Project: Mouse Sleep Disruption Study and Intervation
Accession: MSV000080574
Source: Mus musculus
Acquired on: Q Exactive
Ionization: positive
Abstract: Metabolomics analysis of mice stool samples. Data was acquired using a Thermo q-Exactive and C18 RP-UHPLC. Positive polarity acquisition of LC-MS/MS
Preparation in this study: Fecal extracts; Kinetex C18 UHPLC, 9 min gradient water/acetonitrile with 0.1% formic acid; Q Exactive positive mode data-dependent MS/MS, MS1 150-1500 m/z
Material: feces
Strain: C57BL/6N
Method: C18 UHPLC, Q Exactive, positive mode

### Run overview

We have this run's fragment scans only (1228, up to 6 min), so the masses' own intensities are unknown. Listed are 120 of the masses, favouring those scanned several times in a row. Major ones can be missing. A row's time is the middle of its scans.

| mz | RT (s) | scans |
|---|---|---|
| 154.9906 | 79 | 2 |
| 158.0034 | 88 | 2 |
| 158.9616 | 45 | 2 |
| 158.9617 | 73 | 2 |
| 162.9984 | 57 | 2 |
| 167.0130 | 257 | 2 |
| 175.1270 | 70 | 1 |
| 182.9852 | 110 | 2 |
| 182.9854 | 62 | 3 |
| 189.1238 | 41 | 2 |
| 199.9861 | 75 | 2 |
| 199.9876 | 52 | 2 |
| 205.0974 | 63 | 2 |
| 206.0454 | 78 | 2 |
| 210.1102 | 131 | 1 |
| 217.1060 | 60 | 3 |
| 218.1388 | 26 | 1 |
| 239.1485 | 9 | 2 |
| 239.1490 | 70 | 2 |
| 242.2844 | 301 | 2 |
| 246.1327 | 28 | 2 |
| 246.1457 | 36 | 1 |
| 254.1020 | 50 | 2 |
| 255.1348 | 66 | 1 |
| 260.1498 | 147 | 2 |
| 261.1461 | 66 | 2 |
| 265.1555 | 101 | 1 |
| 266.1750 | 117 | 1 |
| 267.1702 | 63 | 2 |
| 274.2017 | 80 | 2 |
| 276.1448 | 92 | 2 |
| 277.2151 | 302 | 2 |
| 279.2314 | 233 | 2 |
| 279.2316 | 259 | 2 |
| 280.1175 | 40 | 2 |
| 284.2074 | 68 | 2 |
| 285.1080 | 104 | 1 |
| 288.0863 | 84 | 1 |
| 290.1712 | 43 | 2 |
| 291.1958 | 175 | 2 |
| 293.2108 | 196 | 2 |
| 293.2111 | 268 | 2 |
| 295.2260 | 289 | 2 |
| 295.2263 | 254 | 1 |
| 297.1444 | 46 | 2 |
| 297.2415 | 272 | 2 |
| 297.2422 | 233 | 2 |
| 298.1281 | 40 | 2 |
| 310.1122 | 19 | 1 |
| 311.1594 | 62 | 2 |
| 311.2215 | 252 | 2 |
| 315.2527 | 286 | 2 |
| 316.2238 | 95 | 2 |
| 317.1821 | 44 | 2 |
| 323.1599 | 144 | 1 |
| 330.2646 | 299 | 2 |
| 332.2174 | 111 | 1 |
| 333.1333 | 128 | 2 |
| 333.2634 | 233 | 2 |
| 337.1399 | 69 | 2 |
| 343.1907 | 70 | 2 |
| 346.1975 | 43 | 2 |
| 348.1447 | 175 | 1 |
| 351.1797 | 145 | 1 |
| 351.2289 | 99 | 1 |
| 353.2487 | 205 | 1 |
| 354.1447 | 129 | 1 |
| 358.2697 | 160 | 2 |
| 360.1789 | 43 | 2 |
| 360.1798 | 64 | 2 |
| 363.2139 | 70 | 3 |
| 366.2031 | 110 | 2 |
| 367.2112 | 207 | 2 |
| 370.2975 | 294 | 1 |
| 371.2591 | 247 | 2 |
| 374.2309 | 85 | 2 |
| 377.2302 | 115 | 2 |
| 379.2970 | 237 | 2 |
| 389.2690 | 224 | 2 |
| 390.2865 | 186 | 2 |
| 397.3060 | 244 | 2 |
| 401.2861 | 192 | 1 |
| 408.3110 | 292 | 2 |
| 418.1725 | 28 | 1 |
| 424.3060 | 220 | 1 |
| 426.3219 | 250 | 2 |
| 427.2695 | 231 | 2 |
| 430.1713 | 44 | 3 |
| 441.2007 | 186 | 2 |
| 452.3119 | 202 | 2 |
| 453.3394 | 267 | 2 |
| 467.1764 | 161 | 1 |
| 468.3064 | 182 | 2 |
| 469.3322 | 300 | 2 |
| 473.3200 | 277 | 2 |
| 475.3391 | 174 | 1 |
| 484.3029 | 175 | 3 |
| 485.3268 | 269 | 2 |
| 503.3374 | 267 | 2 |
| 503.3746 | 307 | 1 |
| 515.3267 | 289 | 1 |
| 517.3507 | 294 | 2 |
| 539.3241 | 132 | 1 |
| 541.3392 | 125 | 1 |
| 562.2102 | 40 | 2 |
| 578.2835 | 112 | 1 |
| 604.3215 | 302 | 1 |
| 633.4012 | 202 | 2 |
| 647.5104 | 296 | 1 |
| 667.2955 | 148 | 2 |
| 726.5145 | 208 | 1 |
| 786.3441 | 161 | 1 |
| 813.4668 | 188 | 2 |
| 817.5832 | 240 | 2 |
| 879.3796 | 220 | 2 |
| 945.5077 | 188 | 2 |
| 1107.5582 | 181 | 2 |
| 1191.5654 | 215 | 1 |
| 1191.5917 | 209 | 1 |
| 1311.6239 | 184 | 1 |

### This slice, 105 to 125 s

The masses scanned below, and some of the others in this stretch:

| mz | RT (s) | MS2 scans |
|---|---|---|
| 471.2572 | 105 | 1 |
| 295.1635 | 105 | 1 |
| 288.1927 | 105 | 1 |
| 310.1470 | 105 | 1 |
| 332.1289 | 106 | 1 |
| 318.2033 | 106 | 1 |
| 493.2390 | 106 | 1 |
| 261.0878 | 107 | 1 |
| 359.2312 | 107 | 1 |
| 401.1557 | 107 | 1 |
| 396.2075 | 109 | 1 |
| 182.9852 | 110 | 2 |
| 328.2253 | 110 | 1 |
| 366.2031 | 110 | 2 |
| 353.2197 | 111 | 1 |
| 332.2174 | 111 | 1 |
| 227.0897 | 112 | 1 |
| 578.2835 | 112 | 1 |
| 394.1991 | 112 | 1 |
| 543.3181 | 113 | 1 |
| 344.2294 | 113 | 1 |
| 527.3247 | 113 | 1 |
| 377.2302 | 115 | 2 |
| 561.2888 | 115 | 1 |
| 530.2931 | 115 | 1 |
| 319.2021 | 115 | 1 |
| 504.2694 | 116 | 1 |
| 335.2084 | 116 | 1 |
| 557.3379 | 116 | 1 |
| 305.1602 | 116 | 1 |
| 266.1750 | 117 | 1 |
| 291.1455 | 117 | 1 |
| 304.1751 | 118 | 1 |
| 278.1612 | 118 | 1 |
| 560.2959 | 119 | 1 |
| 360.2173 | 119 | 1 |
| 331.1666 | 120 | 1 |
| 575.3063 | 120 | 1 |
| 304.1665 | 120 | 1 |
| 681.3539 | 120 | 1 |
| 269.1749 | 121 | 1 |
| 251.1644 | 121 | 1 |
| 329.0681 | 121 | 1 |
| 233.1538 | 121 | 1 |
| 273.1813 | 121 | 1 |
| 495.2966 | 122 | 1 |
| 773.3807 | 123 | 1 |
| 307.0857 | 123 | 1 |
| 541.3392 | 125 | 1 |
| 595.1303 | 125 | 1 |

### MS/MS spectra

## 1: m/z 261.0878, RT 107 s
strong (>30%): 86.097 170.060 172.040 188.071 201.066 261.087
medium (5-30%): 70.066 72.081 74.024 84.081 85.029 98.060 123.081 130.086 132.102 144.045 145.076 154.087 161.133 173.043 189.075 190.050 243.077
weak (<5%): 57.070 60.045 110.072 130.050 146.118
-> C13H13N2O4+; most likely C13H12N2O4 as [M+H]+. No structure assigned.
Peaks:
  261.087 C13H13N2O4+ precursor
  243.077 C13H11N2O3+
  201.066 C11H9N2O2+
  190.050 C10H8NO3+
  188.071 C11H10NO2+
  172.040 C10H6NO2+
  170.060 C11H8NO+
  145.076 C9H9N2+
  144.045 C9H6NO+
  130.050 C5H8NO3+
  98.060 C5H8NO+
  85.029 C4H5O2+
  74.024 C2H4NO2+
  70.066 C4H8N+
  60.045 C2H6NO+

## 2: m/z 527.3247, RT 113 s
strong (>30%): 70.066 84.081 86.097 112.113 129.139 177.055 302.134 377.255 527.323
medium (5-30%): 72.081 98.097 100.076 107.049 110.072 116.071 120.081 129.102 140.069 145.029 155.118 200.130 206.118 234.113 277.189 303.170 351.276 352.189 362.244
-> C29H43N4O5+; most likely C29H42N4O5 as [M+H]+. No structure assigned. A better scan would help confirm this.
Peaks:
  527.323 C29H43N4O5+ precursor
  377.255 C20H33N4O3+
  362.244 C20H32N3O3+
  352.189 C17H26N3O5+
  351.276 C19H35N4O2+
  303.170 C17H23N2O3+
  234.113 C13H16NO3+
  206.118 C12H16NO2+
  177.055 C10H9O3+
  155.118 C8H15N2O+
  145.029 C9H5O2+
  140.069 C5H8N4O+•
  129.139 C7H17N2+
  129.102 C6H13N2O+
  120.081 C8H10N+
  116.071 C5H10NO2+
  112.113 C7H14N+
  110.072 C5H8N3+
  107.049 C7H7O+
  100.076 C5H10NO+
  98.097 C6H12N+
  86.097 C5H12N+
  84.081 C5H10N+
  72.081 C4H10N+
  70.066 C4H8N+

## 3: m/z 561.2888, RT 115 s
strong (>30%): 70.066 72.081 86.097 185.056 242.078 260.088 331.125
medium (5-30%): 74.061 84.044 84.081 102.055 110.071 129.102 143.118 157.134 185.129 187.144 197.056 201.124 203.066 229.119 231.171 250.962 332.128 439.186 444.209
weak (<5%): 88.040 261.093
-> Ion formula probably C23H41N6O10+.
Peaks:
  444.209 C18H30N5O8+
  331.125 C12H19N4O7+
  260.088 C9H14N3O6+
  242.078 C9H12N3O5+
  231.171 C11H23N2O3+
  203.066 C7H11N2O5+
  201.124 C9H17N2O3+
  187.144 C9H19N2O2+
  185.129 C9H17N2O2+
  185.056 C7H9N2O4+
  157.134 C8H17N2O+
  143.118 C7H15N2O+
  129.102 C6H13N2O+
  110.071 C5H8N3+
  102.055 C4H8NO2+
  88.040 C3H6NO2+
  86.097 C5H12N+
  84.081 C5H10N+
  84.044 C4H6NO+
  74.061 C3H8NO+
  72.081 C4H10N+
  70.066 C4H8N+

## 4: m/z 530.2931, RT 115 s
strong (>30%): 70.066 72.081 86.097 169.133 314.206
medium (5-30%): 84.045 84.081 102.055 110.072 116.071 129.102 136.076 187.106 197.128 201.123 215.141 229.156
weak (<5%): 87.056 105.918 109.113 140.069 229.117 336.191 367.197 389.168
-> By mass alone: 116.071 C5H10NO2+, 102.055 C4H8NO2+, 86.097 C5H12N+, 84.081 C5H10N+, 84.045 C4H6NO+, 72.081 C4H10N+, 70.066 C4H8N+. Formula: undetermined. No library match.

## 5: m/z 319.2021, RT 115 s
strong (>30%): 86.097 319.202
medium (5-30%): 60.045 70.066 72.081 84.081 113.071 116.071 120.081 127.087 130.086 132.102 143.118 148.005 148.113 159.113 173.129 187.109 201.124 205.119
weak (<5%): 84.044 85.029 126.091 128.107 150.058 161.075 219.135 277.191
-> Tentative formulas, best first: C18H27N2O3+ 0.61. Top candidate: [M+H]+ of C18H26N2O3. If C18H27N2O3+: fragment formulas: 277.191 C16H25N2O2+, 201.124 C9H17N2O3+, 187.109 C8H15N2O3+, 173.129 C8H17N2O2+, 159.113 C7H15N2O2+, 148.113 C10H14N+, 143.118 C7H15N2O+, 132.102 C6H14NO2+, 130.086 C6H12NO2+, 128.107 C7H14NO+, 127.087 C6H11N2O+, 126.091 C7H12NO+, 120.081 C8H10N+, 116.071 C5H10NO2+, 113.071 C5H9N2O+, 86.097 C5H12N+, 85.029 C4H5O2+, 84.081 C5H10N+, 84.044 C4H6NO+, 72.081 C4H10N+, 70.066 C4H8N+, 60.045 C2H6NO+. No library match.

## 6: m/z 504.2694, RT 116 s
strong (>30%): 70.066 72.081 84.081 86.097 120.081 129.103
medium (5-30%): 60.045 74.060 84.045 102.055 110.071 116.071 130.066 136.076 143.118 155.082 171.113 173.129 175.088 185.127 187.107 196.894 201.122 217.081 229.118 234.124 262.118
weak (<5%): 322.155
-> By mass alone: 155.082 C7H11N2O2+, 130.066 C9H8N+, 129.103 C6H13N2O+, 120.081 C8H10N+, 116.071 C5H10NO2+, 102.055 C4H8NO2+, 86.097 C5H12N+, 84.081 C5H10N+, 84.045 C4H6NO+, 74.060 C3H8NO+, 72.081 C4H10N+, 70.066 C4H8N+, 60.045 C2H6NO+. Formula: undetermined. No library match.

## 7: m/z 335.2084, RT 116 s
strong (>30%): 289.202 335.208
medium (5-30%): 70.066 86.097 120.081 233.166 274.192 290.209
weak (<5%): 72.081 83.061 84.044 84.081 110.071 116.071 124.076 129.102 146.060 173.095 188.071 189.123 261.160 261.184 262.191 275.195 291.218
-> Ion formula probably C17H27N4O3+. This ion alone may not settle the call.
Peaks:
  335.208 C17H27N4O3+ precursor
  291.218 C16H27N4O+
  290.209 C16H26N4O+•
  289.202 C16H25N4O+
  274.192 C16H24N3O+
  262.191 C15H24N3O+
  233.166 C14H21N2O+
  120.081 C8H10N+
  116.071 C5H10NO2+
  86.097 C5H12N+
  70.066 C4H8N+

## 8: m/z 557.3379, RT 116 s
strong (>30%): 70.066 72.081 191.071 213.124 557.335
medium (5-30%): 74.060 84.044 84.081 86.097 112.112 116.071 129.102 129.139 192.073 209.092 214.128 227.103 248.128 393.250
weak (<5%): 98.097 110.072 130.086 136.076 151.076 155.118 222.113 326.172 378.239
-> By mass alone: 129.139 C7H17N2+, 116.071 C5H10NO2+, 112.112 C7H14N+, 86.097 C5H12N+, 84.081 C5H10N+, 84.044 C4H6NO+, 74.060 C3H8NO+, 72.081 C4H10N+, 70.066 C4H8N+. Formula: undetermined. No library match.

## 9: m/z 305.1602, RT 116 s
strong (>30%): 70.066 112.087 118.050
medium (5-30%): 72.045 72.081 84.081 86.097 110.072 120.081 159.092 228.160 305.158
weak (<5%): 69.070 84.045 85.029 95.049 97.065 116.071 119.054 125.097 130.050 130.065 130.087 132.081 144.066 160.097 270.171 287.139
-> By mass alone: 120.081 C8H10N+, 118.050 C4H8NO3+, 86.097 C5H12N+, 84.081 C5H10N+, 72.081 C4H10N+, 72.045 C3H6NO+, 70.066 C4H8N+. Tentative formulas, best first: C15H21N4O3+ 0.11. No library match.

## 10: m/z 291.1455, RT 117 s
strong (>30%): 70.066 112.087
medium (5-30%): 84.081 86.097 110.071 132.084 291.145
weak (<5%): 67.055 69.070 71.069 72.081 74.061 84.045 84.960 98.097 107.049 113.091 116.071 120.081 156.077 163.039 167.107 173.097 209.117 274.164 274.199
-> By mass alone: 86.097 C5H12N+, 84.081 C5H10N+, 70.066 C4H8N+. Tentative formulas, best first: C14H19N4O3+ 0.39. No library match.

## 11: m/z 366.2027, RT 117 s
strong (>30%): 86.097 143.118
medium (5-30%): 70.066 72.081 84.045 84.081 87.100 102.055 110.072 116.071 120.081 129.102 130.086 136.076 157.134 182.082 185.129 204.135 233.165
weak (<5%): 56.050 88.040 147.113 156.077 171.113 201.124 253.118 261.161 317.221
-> C18H28N3O5+; most likely C18H27N3O5 as [M+H]+. No structure assigned. Class: Polypeptides.
Peaks:
  233.165 C14H21N2O+
  204.135 C8H18N3O3+
  185.129 C9H17N2O2+
  182.082 C9H12NO3+
  157.134 C8H17N2O+
  143.118 C7H15N2O+
  136.076 C8H10NO+
  130.086 C6H12NO2+
  129.102 C6H13N2O+
  120.081 C8H10N+
  116.071 C5H10NO2+
  110.072 C5H8N3+
  102.055 C4H8NO2+
  86.097 C5H12N+
  84.081 C5H10N+
  84.045 C4H6NO+
  72.081 C4H10N+
  70.066 C4H8N+
Candidates for C18H27N3O5 [M+H]+, with the chance of each:
  Ile-Ala-Tyr, CCC(C)C(N)C(=O)NC(C)C(=O)NC(Cc1ccc(O)cc1)C(=O)O: 0.17
  Ala-Ile-Tyr, CCC(C)C(NC(=O)C(C)N)C(=O)NC(Cc1ccc(O)cc1)C(=O)O: 0.10
  Leu-Ala-Tyr, CC(C)CC(N)C(=O)NC(C)C(=O)NC(Cc1ccc(O)cc1)C(=O)O: 0.06
  none of these: 0.67

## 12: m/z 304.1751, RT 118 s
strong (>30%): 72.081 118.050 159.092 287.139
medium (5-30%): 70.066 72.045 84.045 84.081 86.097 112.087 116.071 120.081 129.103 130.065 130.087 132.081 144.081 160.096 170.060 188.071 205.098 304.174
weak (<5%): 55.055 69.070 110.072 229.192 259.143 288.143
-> By mass alone: 159.092 C10H11N2+, 144.081 C10H10N+, 132.081 C9H10N+, 130.065 C9H8N+, 129.103 C6H13N2O+, 120.081 C8H10N+, 118.050 C4H8NO3+, 116.071 C5H10NO2+, 86.097 C5H12N+, 84.081 C5H10N+, 84.045 C4H6NO+, 72.081 C4H10N+, 72.045 C3H6NO+, 70.066 C4H8N+. Formula: undetermined. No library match.

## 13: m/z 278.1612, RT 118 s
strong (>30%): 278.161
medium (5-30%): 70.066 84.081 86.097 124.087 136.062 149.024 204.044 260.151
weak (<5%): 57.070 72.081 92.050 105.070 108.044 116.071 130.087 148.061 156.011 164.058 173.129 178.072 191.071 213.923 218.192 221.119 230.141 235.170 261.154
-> Mass differences fit H2O to 260.151. By mass alone: 130.087 C6H12NO2+, 116.071 C5H10NO2+, 105.070 C8H9+, 92.050 C6H6N+, 86.097 C5H12N+, 84.081 C5H10N+, 72.081 C4H10N+, 70.066 C4H8N+, 57.070 C4H9+. Formula: undetermined. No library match.

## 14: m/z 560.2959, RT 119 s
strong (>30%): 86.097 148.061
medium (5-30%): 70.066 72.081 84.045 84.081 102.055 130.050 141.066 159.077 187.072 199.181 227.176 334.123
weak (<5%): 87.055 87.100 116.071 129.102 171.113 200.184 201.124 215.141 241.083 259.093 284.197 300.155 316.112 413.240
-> C24H42N5O10+; most likely C24H41N5O10 as [M+H]+. No structure assigned. Class: Polypeptides.
Peaks:
  334.123 C12H20N3O8+
  227.176 C12H23N2O2+
  199.181 C11H23N2O+
  187.072 C7H11N2O4+
  159.077 C6H11N2O3+
  148.061 C5H10NO4+
  141.066 C6H9N2O2+
  130.050 C5H8NO3+
  102.055 C4H8NO2+
  86.097 C5H12N+
  84.081 C5H10N+
  84.045 C4H6NO+
  72.081 C4H10N+
  70.066 C4H8N+

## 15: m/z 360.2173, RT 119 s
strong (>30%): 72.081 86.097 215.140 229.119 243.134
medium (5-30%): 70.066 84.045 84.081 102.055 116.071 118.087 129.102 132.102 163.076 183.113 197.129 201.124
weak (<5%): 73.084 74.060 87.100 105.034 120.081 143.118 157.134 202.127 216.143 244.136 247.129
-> By mass alone: 118.087 C5H12NO2+, 116.071 C5H10NO2+, 102.055 C4H8NO2+, 86.097 C5H12N+, 84.081 C5H10N+, 84.045 C4H6NO+, 72.081 C4H10N+, 70.066 C4H8N+. Formula: undetermined. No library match.

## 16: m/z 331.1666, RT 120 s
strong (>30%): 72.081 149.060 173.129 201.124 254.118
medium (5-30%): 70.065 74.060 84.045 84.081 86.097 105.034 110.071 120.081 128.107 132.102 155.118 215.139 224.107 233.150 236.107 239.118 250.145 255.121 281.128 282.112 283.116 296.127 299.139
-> By mass alone: 120.081 C8H10N+, 110.071 C5H8N3+, 86.097 C5H12N+, 84.081 C5H10N+, 84.045 C4H6NO+, 74.060 C3H8NO+, 72.081 C4H10N+, 70.065 C4H8N+. Tentative formulas, best first: C18H23N2O4+ 0.43. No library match.

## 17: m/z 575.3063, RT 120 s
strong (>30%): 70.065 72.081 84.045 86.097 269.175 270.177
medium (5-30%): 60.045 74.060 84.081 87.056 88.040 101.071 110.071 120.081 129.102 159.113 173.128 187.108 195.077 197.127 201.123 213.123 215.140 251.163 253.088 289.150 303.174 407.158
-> By mass alone: 120.081 C8H10N+, 101.071 C4H9N2O+, 88.040 C3H6NO2+, 87.056 C3H7N2O+, 86.097 C5H12N+, 84.081 C5H10N+, 84.045 C4H6NO+, 74.060 C3H8NO+, 72.081 C4H10N+, 70.065 C4H8N+, 60.045 C2H6NO+. Formula: undetermined. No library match.

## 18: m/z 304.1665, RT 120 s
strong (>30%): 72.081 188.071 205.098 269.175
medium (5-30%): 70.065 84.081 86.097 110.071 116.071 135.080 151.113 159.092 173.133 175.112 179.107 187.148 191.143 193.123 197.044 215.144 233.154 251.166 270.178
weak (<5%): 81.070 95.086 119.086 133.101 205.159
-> [M+H]+ of C16H21N3O3; probably Val-trp, CC(C)C(N)C(=O)NC(Cc1c[nH]c2ccccc12)C(=O)O or a near isomer. Class: Carboxylic acids and derivatives.
Peaks:
  233.154 C15H21O2+
  215.144 C15H19O+
  205.098 C11H13N2O2+
  193.123 C12H17O2+
  191.143 C13H19O+
  188.071 C11H10NO2+
  187.148 C14H19+
  179.107 C11H15O2+
  175.112 C12H15O+
  173.133 C13H17+
  159.092 C10H11N2+
  151.113 C10H15O+
  135.080 C9H11O+
  116.071 C5H10NO2+
  110.071 C5H8N3+
  86.097 C5H12N+
  84.081 C5H10N+
  81.070 C6H9+
  72.081 C4H10N+
  70.065 C4H8N+

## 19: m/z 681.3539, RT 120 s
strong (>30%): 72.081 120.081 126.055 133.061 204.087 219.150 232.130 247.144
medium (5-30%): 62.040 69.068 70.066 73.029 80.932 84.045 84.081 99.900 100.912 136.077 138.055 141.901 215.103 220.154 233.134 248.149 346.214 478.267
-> By mass alone: 136.077 C8H10NO+, 120.081 C8H10N+, 84.081 C5H10N+, 84.045 C4H6NO+, 73.029 C3H5O2+, 72.081 C4H10N+, 70.066 C4H8N+. Formula: undetermined. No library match.

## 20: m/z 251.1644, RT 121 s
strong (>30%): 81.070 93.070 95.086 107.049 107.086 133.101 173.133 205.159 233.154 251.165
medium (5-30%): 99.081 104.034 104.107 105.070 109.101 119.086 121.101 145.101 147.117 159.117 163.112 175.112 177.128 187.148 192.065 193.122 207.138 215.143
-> C15H23O3+; most likely C15H22O3 as [M+H]+. No structure assigned.
Peaks:
  251.165 C15H23O3+ precursor
  233.154 C15H21O2+
  215.143 C15H19O+
  207.138 C13H19O2+
  205.159 C14H21O+
  193.122 C12H17O2+
  187.148 C14H19+
  177.128 C12H17O+
  175.112 C12H15O+
  173.133 C13H17+
  163.112 C11H15O+
  159.117 C12H15+
  147.117 C11H15+
  145.101 C11H13+
  133.101 C10H13+
  121.101 C9H13+
  119.086 C9H11+
  109.101 C8H13+
  107.086 C8H11+
  107.049 C7H7O+
  105.070 C8H9+
  99.081 C6H11O+
  95.086 C7H11+
  93.070 C7H9+
  81.070 C6H9+

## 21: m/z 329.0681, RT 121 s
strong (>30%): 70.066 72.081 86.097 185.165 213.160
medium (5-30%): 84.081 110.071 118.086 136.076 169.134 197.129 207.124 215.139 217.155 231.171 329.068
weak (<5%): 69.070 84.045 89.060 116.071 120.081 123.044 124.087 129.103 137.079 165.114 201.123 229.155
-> Composition C13H14N4NaO3S+; not identified further. This ion alone may not settle the call.

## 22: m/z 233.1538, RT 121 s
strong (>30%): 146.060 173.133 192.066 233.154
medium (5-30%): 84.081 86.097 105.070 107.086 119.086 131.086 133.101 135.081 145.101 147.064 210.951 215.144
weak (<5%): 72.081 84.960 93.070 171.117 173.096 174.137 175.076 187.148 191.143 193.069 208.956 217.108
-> Elutes with scan 20, and the two masses fit one molecule, C15H22O3, as [M+H]+ there and [M+H-H2O]+ here. Going by this scan only: Mass differences fit C2H4O2 to 173.133. By mass alone: 173.133 C13H17+, 145.101 C11H13+, 135.081 C9H11O+, 133.101 C10H13+, 131.086 C10H11+, 119.086 C9H11+, 107.086 C8H11+, 105.070 C8H9+, 86.097 C5H12N+, 84.081 C5H10N+. Formula: undetermined. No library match.

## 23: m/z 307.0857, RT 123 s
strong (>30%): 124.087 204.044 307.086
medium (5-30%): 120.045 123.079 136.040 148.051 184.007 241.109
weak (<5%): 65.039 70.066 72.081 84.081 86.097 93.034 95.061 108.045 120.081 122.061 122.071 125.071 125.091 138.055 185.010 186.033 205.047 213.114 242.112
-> Likely Cc1cc(C)nc(NS(=O)(=O)c2ccc(NC=O)cc2)n1 (C13H14N4O3S, [M+H]+). Class: Benzene and substituted derivatives.
Peaks:
  307.086 C13H15N4O3S+ precursor
  241.109 C13H13N4O+
  204.044 C6H10N3O3S+
  184.007 C7H6NO3S+ from *S(=O)(=O)c1ccc(NC=O)cc1
  148.051 C7H6N3O+
  138.055 C7H8NO2+
  136.040 C7H6NO2+
  124.087 C6H10N3+ from *Nc1nc(C)cc(C)n1
  123.079 C6H9N3+•
  122.071 C6H8N3+ from *Nc1nc(C)cc(C)n1
  120.045 C7H6NO+ from *c1ccc(NC=O)cc1
  108.045 C6H6NO+
  93.034 C6H5O+
  70.066 C4H8N+
  65.039 C5H5+
Candidates for C13H14N4O3S [M+H]+, with the chance of each:
  Cc1cc(C)nc(NS(=O)(=O)c2ccc(NC=O)cc2)n1: 0.73
  none of these: 0.27

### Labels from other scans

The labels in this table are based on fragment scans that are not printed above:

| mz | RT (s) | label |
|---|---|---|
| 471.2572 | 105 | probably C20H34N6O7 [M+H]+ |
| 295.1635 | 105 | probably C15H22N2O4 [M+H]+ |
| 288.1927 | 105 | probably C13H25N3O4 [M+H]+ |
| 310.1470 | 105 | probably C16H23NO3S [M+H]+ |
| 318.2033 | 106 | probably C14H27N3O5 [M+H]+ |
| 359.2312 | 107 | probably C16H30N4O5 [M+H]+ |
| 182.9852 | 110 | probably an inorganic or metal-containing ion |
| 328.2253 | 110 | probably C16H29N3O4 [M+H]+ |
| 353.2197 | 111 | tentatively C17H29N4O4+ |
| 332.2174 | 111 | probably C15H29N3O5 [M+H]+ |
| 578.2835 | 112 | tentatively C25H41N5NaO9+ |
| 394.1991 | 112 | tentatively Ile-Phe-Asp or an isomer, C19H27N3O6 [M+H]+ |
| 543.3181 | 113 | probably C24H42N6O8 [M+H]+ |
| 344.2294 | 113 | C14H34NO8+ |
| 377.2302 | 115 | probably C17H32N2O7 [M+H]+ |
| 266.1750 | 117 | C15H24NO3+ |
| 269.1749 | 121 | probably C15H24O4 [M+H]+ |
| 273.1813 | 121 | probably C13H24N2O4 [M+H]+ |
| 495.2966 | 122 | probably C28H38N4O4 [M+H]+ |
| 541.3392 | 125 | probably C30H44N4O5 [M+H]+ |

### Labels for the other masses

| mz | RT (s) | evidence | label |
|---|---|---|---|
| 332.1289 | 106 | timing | probably [M+Na]+ of the molecule that gives 310.1470 (C16H23NO3S) |
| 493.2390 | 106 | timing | probably [M+Na]+ of the molecule that gives 471.2572 (C20H34N6O7) |
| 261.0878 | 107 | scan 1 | probably C13H12N2O4 [M+H]+ |
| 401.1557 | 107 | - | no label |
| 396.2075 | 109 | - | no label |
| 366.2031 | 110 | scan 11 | probably C18H27N3O5 [M+H]+ |
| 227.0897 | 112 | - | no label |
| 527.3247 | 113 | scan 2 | probably C29H42N4O5 [M+H]+ |
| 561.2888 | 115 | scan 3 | tentatively C23H41N6O10+ |
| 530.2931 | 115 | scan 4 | no label |
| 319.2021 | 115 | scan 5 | no label |
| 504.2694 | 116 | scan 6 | no label |
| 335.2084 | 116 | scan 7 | tentatively C17H27N4O3+ |
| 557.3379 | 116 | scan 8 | no label |
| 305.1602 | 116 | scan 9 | no label |
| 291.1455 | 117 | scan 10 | no label |
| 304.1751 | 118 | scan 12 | no label |
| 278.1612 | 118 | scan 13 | no label |
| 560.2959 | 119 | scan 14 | probably C24H41N5O10 [M+H]+ |
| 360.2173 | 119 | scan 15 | no label |
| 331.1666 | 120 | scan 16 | no label |
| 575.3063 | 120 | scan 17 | no label |
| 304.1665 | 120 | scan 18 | likely Val-trp or an isomer, C16H21N3O3 [M+H]+ |
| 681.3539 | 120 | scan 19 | no label |
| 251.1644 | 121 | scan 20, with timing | probably [M+H-H2O]+ of the molecule that gives 269.1749 (C15H24O4) |
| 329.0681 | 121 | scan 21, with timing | probably [M+Na]+ of the molecule that gives 307.0857 (likely Cc1cc(C)nc(NS(=O)(=O)c2ccc(NC=O)cc2)n1) |
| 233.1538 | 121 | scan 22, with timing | probably [M+H-2H2O]+ of the molecule that gives 269.1749 (C15H24O4) |
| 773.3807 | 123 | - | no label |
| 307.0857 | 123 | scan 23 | likely Cc1cc(C)nc(NS(=O)(=O)c2ccc(NC=O)cc2)n1, C13H14N4O3S [M+H]+ |
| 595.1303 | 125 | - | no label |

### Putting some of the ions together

- At 105 s, 2 masses probably come from one molecule, C20H34N6O7: 471.2572 [M+H]+ and 493.2390 [M+Na]+.
- At 105 s, 2 masses probably come from one molecule, C16H23NO3S: 310.1470 [M+H]+ and 332.1289 [M+Na]+.
- At 121 s, 3 masses probably come from one molecule, C15H24O4: 269.1749 [M+H]+, 251.1644 [M+H-H2O]+ and 233.1538 [M+H-2H2O]+.
- At 123 s, 2 masses probably come from one molecule, likely Cc1cc(C)nc(NS(=O)(=O)c2ccc(NC=O)cc2)n1 (C13H14N4O3S): 307.0857 [M+H]+ and 329.0681 [M+Na]+.